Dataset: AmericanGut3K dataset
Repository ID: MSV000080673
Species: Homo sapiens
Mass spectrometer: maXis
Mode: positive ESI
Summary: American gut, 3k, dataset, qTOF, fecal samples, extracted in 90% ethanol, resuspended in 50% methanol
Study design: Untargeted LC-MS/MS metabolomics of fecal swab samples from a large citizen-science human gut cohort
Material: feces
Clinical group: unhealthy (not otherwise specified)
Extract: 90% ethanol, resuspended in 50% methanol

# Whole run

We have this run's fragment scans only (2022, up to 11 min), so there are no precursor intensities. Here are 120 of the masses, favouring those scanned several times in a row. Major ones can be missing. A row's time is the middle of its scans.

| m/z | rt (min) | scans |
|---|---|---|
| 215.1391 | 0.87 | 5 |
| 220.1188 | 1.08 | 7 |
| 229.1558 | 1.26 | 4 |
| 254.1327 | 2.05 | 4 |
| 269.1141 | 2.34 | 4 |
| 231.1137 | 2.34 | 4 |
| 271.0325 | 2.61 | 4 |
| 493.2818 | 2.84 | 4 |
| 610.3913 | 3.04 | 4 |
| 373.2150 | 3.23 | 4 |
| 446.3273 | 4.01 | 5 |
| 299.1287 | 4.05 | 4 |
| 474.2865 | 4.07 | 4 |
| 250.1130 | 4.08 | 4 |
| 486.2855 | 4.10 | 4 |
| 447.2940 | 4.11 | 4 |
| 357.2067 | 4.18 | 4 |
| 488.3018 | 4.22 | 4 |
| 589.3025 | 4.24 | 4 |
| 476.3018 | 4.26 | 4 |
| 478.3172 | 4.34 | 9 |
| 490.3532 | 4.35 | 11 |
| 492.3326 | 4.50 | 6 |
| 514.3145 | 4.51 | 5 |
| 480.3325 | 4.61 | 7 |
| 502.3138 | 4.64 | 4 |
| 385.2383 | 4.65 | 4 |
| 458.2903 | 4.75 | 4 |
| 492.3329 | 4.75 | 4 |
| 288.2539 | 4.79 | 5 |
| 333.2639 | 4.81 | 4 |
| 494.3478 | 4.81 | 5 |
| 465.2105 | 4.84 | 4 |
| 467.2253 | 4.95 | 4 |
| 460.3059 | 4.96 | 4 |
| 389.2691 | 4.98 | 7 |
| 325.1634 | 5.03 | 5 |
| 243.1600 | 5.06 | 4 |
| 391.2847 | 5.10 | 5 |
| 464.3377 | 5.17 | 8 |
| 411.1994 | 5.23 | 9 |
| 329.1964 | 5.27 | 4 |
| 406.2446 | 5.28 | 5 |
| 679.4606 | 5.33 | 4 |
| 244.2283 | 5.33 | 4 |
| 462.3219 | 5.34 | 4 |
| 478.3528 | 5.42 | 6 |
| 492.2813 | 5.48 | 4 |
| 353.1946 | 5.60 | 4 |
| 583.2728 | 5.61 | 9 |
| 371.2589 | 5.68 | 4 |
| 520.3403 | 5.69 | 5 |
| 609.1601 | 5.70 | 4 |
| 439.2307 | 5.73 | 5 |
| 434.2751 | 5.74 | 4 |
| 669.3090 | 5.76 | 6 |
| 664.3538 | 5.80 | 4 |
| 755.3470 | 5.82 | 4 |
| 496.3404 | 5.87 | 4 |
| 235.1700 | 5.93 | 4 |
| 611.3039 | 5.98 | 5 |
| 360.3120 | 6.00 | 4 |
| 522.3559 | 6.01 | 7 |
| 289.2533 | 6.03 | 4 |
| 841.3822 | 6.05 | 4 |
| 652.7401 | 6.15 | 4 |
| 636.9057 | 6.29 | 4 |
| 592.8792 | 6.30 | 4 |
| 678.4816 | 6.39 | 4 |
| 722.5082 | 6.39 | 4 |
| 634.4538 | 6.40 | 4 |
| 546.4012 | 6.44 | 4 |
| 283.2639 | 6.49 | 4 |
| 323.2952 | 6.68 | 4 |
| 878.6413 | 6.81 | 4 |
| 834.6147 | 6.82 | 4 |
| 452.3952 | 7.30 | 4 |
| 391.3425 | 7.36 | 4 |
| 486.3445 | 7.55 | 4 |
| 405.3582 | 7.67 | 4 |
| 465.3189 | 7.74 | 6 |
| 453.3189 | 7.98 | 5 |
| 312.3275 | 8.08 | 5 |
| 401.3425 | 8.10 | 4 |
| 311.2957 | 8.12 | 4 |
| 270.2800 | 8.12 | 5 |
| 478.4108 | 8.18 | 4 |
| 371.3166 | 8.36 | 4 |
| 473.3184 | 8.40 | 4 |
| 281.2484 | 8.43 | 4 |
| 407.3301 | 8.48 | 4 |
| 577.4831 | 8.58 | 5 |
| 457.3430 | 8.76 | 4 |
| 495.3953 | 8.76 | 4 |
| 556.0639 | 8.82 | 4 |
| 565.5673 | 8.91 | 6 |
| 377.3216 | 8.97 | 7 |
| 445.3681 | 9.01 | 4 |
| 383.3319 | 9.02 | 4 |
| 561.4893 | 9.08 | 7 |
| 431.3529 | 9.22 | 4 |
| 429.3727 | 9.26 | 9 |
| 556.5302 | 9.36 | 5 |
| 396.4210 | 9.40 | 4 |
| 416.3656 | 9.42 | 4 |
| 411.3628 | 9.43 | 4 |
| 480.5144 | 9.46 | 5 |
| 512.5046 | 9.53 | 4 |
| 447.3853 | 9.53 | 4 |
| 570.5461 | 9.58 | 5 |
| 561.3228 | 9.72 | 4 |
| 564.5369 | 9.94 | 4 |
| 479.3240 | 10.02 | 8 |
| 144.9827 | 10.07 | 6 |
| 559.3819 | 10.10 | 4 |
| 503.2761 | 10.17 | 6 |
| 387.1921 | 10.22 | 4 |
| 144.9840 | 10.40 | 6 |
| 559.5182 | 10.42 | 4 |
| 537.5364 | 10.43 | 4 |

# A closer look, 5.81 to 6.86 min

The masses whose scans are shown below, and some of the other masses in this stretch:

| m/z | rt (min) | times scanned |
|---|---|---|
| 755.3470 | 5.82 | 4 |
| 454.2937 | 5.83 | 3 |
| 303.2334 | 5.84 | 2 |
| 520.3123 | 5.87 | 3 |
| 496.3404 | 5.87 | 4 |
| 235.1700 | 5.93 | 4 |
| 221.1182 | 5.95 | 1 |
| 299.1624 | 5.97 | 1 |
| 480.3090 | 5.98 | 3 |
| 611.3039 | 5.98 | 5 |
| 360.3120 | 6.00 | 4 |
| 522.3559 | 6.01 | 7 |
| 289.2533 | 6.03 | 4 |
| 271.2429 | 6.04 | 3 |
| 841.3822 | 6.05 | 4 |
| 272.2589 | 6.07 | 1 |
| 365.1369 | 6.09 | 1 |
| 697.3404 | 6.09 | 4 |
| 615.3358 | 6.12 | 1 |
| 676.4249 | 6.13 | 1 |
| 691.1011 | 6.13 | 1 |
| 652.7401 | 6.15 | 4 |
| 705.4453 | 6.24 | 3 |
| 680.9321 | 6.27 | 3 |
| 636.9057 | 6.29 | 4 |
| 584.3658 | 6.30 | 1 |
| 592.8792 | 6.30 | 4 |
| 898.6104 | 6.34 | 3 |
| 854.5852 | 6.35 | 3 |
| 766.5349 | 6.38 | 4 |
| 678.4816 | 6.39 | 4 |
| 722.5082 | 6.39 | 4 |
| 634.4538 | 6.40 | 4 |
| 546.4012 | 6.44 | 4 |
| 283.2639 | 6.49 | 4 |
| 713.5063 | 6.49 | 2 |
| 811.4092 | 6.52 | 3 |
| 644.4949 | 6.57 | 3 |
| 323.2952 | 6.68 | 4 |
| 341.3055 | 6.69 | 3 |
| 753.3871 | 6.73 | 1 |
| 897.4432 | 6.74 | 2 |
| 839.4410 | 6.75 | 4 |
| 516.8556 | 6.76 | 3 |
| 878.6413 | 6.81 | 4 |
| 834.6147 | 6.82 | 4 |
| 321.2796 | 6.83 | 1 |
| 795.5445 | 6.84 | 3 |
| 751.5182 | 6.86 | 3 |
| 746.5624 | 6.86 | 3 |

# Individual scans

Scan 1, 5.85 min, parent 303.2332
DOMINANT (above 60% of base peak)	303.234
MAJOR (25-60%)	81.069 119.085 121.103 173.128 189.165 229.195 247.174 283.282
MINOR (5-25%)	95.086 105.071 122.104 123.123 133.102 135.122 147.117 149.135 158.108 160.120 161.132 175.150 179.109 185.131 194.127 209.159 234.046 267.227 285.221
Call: Ion formula C20H31O2+; adduct and structure open.

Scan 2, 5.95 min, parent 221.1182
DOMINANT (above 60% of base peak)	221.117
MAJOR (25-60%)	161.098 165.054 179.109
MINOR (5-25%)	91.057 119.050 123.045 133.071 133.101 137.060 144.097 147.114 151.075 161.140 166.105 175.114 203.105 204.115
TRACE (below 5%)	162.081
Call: Ion formula C13H17O3+; adduct and structure open. A better scan would help confirm this.

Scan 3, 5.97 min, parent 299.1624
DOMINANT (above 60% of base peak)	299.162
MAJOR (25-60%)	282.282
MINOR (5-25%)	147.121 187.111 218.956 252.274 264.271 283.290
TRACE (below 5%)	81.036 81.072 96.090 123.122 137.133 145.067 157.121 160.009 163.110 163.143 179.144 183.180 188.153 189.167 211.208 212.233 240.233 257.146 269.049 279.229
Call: Ion formula C17H24NaO3+; adduct and structure open. This ion alone may not settle the call.

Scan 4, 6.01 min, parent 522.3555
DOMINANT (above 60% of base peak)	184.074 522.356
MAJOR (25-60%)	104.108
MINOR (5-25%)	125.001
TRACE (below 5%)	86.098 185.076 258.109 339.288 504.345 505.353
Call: Fragments are those of a lysophosphatidylcholine. Mass fits LPC 18:1, C26H52NO7P, as [M+H]+.
Assigned peaks:
104.108 C5H14NO+
125.001 C2H6O4P+
184.074 C5H15NO4P+
504.345 C26H51NO6P+ loss of H2O
522.356 C26H53NO7P+ (precursor)

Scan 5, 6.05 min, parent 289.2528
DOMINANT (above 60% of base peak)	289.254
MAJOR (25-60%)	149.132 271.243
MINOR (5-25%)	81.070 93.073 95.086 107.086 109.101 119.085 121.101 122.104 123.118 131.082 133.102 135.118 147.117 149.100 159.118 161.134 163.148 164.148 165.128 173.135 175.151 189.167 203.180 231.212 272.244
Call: Ion formula C20H33O+; adduct and structure open. Class: Prenol lipids.
Assigned peaks:
81.070 C6H9+
95.086 C7H11+ loss of C13H22O
107.086 C8H11+ loss of C12H22O
109.101 C8H13+ loss of C12H20O
123.118 C9H15+ loss of C11H18O
135.118 C10H15+ loss of C10H18O
147.117 C11H15+ loss of C9H18O
159.118 C12H15+ loss of C8H18O
161.134 C12H17+ loss of C8H16O
163.148 C12H19+ loss of C8H14O
165.128 C11H17O+ loss of C9H16
203.180 C15H23+ loss of C5H10O
231.212 C17H27+ loss of C3H6O
271.243 C20H31+ loss of H2O
289.254 C20H33O+ (precursor)

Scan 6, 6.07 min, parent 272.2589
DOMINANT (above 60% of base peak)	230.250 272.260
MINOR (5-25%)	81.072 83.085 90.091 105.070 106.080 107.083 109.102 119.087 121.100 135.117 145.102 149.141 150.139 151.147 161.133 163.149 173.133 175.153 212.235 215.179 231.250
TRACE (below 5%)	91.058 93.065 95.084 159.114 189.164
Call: Ion formula C16H34NO2+; adduct and structure open.
Assigned peaks:
90.091 C4H12NO+ loss of C12H22O
105.070 C8H9+
109.102 C8H13+
119.087 C9H11+
135.117 C10H15+
230.250 C14H32NO+ loss of C2H2O
272.260 C16H34NO2+ (precursor)

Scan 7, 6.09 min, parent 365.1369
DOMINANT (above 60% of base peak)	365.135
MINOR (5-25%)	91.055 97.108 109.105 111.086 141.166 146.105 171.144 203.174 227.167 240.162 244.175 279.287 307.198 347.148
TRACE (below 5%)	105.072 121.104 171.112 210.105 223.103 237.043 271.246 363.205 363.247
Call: Best ion formula, uncertain: C20H22NaO5+. This ion alone may not settle the call.

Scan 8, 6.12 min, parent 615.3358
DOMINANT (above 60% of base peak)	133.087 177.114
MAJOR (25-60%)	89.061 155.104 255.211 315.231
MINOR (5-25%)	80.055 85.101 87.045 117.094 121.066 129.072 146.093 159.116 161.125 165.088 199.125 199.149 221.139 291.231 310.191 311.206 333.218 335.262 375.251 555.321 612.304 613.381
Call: Best ion formula, uncertain: C31H51O12+. A better scan would help confirm this.

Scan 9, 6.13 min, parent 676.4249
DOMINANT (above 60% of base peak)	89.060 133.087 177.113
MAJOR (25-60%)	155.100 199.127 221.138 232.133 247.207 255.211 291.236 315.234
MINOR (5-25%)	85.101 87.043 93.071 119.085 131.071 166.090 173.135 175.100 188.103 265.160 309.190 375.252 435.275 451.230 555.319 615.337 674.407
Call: Best ion formula, uncertain: C34H62NO12+. A better scan would help confirm this.
Assigned peaks:
85.101 C6H13+
89.060 C4H9O2+
93.071 C7H9+
119.085 C9H11+
131.071 C6H11O3+
175.100 C11H13NO+•
177.113 C8H17O4+
232.133 C14H18NO2+
247.207 C17H27O+
255.211 C19H27+
265.160 C19H21O+
315.234 C21H31O2+

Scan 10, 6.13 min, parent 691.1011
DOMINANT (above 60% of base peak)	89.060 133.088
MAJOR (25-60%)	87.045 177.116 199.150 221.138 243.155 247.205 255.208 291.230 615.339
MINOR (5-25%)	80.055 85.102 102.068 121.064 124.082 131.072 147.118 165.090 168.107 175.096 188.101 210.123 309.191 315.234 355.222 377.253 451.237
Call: Fragments with one fitting formula: 147.118 C11H15+, 131.072 C6H11O3+, 89.060 C4H9O2+, 87.045 C4H7O2+, 85.102 C6H13+. Possible markers: 89.060 (polyethylene glycol unit). No confident formula. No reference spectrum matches.

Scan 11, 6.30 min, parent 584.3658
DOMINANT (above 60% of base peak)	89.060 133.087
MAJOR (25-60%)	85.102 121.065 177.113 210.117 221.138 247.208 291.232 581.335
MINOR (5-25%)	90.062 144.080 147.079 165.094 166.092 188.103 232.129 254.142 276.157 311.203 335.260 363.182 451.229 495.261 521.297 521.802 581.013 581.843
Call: Fragments with one fitting formula: 89.060 C4H9O2+, 85.102 C6H13+. Possible markers: 89.060 (polyethylene glycol unit). No confident formula. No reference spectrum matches.

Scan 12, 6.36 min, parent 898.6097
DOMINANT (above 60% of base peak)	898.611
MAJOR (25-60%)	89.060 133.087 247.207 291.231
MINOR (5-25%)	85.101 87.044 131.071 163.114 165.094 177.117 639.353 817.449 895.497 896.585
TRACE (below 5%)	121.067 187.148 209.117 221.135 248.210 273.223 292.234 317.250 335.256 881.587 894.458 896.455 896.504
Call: Best ion formula, uncertain: C45H88NO16+.
Assigned peaks:
85.101 C6H13+
87.044 C4H7O2+
89.060 C4H9O2+
131.071 C6H11O3+
177.117 C11H15NO+•
247.207 C17H27O+
273.223 C19H29O+
317.250 C21H33O2+
639.353 C29H53NO14+•
881.587 C45H85O16+ loss of NH3
898.611 C45H88NO16+ (precursor)

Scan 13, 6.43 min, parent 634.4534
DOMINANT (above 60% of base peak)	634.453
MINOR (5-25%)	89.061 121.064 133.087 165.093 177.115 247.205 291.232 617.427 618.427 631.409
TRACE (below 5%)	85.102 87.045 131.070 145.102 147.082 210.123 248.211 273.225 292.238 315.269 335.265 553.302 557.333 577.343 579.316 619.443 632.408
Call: Ion formula C33H64NO10+; adduct and structure open. Class: Phenol ethers.
Assigned peaks:
85.102 C6H13+
87.045 C4H7O2+
89.061 C4H9O2+
131.070 C6H11O3+
145.102 C11H13+
147.082 C10H11O+
165.093 C10H13O2+
177.115 C11H15NO+•
247.205 C17H27O+
291.232 C19H31O2+
315.269 C22H35O+
617.427 C33H61O10+ loss of NH3
618.427 C32H60NO10+ loss of CH4
634.453 C33H64NO10+ (precursor)

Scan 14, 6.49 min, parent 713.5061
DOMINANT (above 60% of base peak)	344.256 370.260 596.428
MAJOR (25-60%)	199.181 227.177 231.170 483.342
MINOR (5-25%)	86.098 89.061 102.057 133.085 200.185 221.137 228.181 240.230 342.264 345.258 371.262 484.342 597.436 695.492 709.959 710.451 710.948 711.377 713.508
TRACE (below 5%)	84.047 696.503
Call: Likely formula C37H68N4O9 ([M+H]+, ion C37H69N4O9+). Class: Carboxylic acids and derivatives.
Assigned peaks:
86.098 C5H12N+
199.181 C11H23N2O+
227.177 C12H23N2O2+
344.256 C17H34N3O4+
370.260 C20H36NO5+
484.342 C25H46N3O6+
596.428 C32H58N3O7+ loss of C5H11NO2
597.436 C34H61O8+ loss of C3H8N4O
713.508 C37H69N4O9+ (precursor)

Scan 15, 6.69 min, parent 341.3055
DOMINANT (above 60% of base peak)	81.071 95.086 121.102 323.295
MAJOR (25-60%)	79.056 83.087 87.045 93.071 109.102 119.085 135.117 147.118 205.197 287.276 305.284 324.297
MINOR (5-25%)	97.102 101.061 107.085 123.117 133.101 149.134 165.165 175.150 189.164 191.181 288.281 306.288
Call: Likely formula C21H40O3 ([M+H]+, ion C21H41O3+).
Structure candidates for C21H40O3 [M+H]+, most likely first:
henicosa-12,15-diene-1,2,4-triol, CCCCCC=CCC=CCCCCCCCC(O)CC(O)CO, p=0.27
henicosa-12,15-diene-1,2,3-triol, CCCCCC=CCC=CCCCCCCCCC(O)C(O)CO, p=0.05
other, p=0.68
Assigned peaks:
81.071 C6H9+
83.087 C6H11+
87.045 C4H7O2+
93.071 C7H9+
95.086 C7H11+
97.102 C7H13+
101.061 C5H9O2+
107.085 C8H11+
109.102 C8H13+
121.102 C9H13+
123.117 C9H15+
135.117 C10H15+
147.118 C11H15+
149.134 C11H17+
165.165 C12H21+ loss of C9H20O3
287.276 C21H35+ loss of 3 H2O
305.284 C21H37O+ loss of 2 H2O
323.295 C21H39O2+ loss of H2O

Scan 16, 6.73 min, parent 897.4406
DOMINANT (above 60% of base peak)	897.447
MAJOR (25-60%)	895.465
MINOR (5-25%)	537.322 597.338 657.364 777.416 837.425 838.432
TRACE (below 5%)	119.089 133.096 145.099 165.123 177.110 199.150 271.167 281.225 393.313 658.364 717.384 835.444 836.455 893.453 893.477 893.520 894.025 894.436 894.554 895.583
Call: Best ion formula, uncertain: C43H70NaO18+. A better scan would help confirm this.

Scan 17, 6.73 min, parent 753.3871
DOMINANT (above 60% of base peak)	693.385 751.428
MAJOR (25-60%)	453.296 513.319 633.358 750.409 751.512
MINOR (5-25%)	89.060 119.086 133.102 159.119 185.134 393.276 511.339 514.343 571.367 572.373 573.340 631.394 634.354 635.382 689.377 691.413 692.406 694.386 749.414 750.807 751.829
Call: Losses from the precursor: CH2O2 + H2O to 689.377. Fragments with one fitting formula: 119.086 C9H11+, 89.060 C4H9O2+. No confident formula. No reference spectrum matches.

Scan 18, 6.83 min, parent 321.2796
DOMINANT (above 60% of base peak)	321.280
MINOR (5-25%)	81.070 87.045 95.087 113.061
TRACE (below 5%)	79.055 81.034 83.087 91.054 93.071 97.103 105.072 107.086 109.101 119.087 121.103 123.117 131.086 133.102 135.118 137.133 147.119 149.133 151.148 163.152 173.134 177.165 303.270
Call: Ion formula C21H37O2+; adduct and structure open.
Assigned peaks:
79.055 C6H7+
81.034 C5H5O+
81.070 C6H9+
83.087 C6H11+
87.045 C4H7O2+
91.054 C7H7+
93.071 C7H9+
95.087 C7H11+
97.103 C7H13+
107.086 C8H11+
109.101 C8H13+
113.061 C6H9O2+
119.087 C9H11+
121.103 C9H13+
123.117 C9H15+ loss of C12H22O2
131.086 C10H11+
135.118 C10H15+ loss of C11H22O2
137.133 C10H17+ loss of C11H20O2
149.133 C11H17+ loss of C10H20O2
151.148 C11H19+ loss of C10H18O2
173.134 C13H17+
177.165 C13H21+ loss of C8H16O2
303.270 C21H35O+ loss of H2O
321.280 C21H37O2+ (precursor)

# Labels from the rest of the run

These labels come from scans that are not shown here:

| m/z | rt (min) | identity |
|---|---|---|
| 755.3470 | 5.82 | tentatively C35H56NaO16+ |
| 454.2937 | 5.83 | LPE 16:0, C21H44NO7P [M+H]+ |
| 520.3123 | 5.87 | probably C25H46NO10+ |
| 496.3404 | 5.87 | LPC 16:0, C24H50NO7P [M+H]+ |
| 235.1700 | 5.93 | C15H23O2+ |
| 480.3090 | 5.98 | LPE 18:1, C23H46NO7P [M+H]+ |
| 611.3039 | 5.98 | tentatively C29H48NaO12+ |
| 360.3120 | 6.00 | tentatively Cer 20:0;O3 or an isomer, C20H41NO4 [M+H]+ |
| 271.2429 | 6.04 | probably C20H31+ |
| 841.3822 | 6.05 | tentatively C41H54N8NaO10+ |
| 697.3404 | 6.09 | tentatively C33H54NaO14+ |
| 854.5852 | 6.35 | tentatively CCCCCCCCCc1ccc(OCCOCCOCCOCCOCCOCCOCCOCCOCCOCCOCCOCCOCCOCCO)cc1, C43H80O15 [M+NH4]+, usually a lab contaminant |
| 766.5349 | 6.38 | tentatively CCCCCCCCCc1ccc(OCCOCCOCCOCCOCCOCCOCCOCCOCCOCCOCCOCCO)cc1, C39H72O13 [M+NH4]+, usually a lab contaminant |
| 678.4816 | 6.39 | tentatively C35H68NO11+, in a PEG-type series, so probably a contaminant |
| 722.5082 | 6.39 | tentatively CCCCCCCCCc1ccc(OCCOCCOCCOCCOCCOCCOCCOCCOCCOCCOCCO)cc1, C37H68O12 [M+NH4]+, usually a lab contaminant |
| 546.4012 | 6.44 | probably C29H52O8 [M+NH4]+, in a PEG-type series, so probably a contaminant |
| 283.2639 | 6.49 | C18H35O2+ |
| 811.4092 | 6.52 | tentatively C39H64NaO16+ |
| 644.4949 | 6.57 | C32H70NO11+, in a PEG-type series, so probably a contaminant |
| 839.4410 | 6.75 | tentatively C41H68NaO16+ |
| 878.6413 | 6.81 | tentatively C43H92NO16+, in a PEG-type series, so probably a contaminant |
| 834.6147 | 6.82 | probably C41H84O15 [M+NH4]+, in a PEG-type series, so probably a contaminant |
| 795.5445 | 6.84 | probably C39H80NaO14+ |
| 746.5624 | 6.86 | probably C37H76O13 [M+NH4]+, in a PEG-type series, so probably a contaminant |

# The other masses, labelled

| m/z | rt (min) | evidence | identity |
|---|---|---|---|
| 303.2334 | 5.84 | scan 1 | probably C20H31O2+ |
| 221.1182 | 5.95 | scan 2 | probably C13H17O3+ |
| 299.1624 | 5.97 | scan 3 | probably C17H24NaO3+ |
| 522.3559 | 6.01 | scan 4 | LPC 18:1, C26H52NO7P [M+H]+ |
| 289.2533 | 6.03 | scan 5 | C20H33O+ |
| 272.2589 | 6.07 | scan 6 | C16H34NO2+ |
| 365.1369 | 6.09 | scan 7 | tentatively C20H22NaO5+ |
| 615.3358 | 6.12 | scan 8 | tentatively C31H51O12+ |
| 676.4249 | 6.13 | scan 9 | tentatively C34H62NO12+ |
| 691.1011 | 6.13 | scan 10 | not assigned |
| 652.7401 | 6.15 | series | probably a PEG-type polymer or detergent, one of a series 44.026 Da apart in neutral mass |
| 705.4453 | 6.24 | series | probably a PEG-type polymer or detergent, one of a series 44.026 Da apart in neutral mass |
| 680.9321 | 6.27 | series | probably a PEG-type polymer or detergent, one of a series 44.026 Da apart in neutral mass |
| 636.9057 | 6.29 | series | probably a PEG-type polymer or detergent, one of a series 44.026 Da apart in neutral mass |
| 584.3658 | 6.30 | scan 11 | not assigned |
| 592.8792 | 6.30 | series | probably a PEG-type polymer or detergent, one of a series 44.026 Da apart in neutral mass |
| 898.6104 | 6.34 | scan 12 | tentatively C45H88NO16+, in a PEG-type series, so probably a contaminant |
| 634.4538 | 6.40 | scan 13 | C33H64NO10+, in a PEG-type series, so probably a contaminant |
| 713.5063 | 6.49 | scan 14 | probably C37H68N4O9 [M+H]+ |
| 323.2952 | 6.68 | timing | probably [M+H-H2O]+ of the molecule that gives 341.3055 (C21H40O3) |
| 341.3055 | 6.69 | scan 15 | probably C21H40O3 [M+H]+ |
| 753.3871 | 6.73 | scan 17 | not assigned |
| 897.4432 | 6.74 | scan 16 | tentatively C43H70NaO18+ |
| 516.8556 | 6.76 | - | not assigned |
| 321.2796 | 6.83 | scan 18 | C21H37O2+ |
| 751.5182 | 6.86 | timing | probably [M+Na]+ of the molecule that gives 746.5624 (C37H76O13), in a PEG-type series, so probably a contaminant |

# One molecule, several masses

- At 6.69 min, 2 masses probably come from one molecule, C21H40O3: 341.3055 [M+H]+ and 323.2952 [M+H-H2O]+.
- At 6.86 min, 2 masses probably come from one molecule, C37H76O13, in a PEG-type series, so probably a contaminant: 746.5624 [M+NH4]+ and 751.5182 [M+Na]+.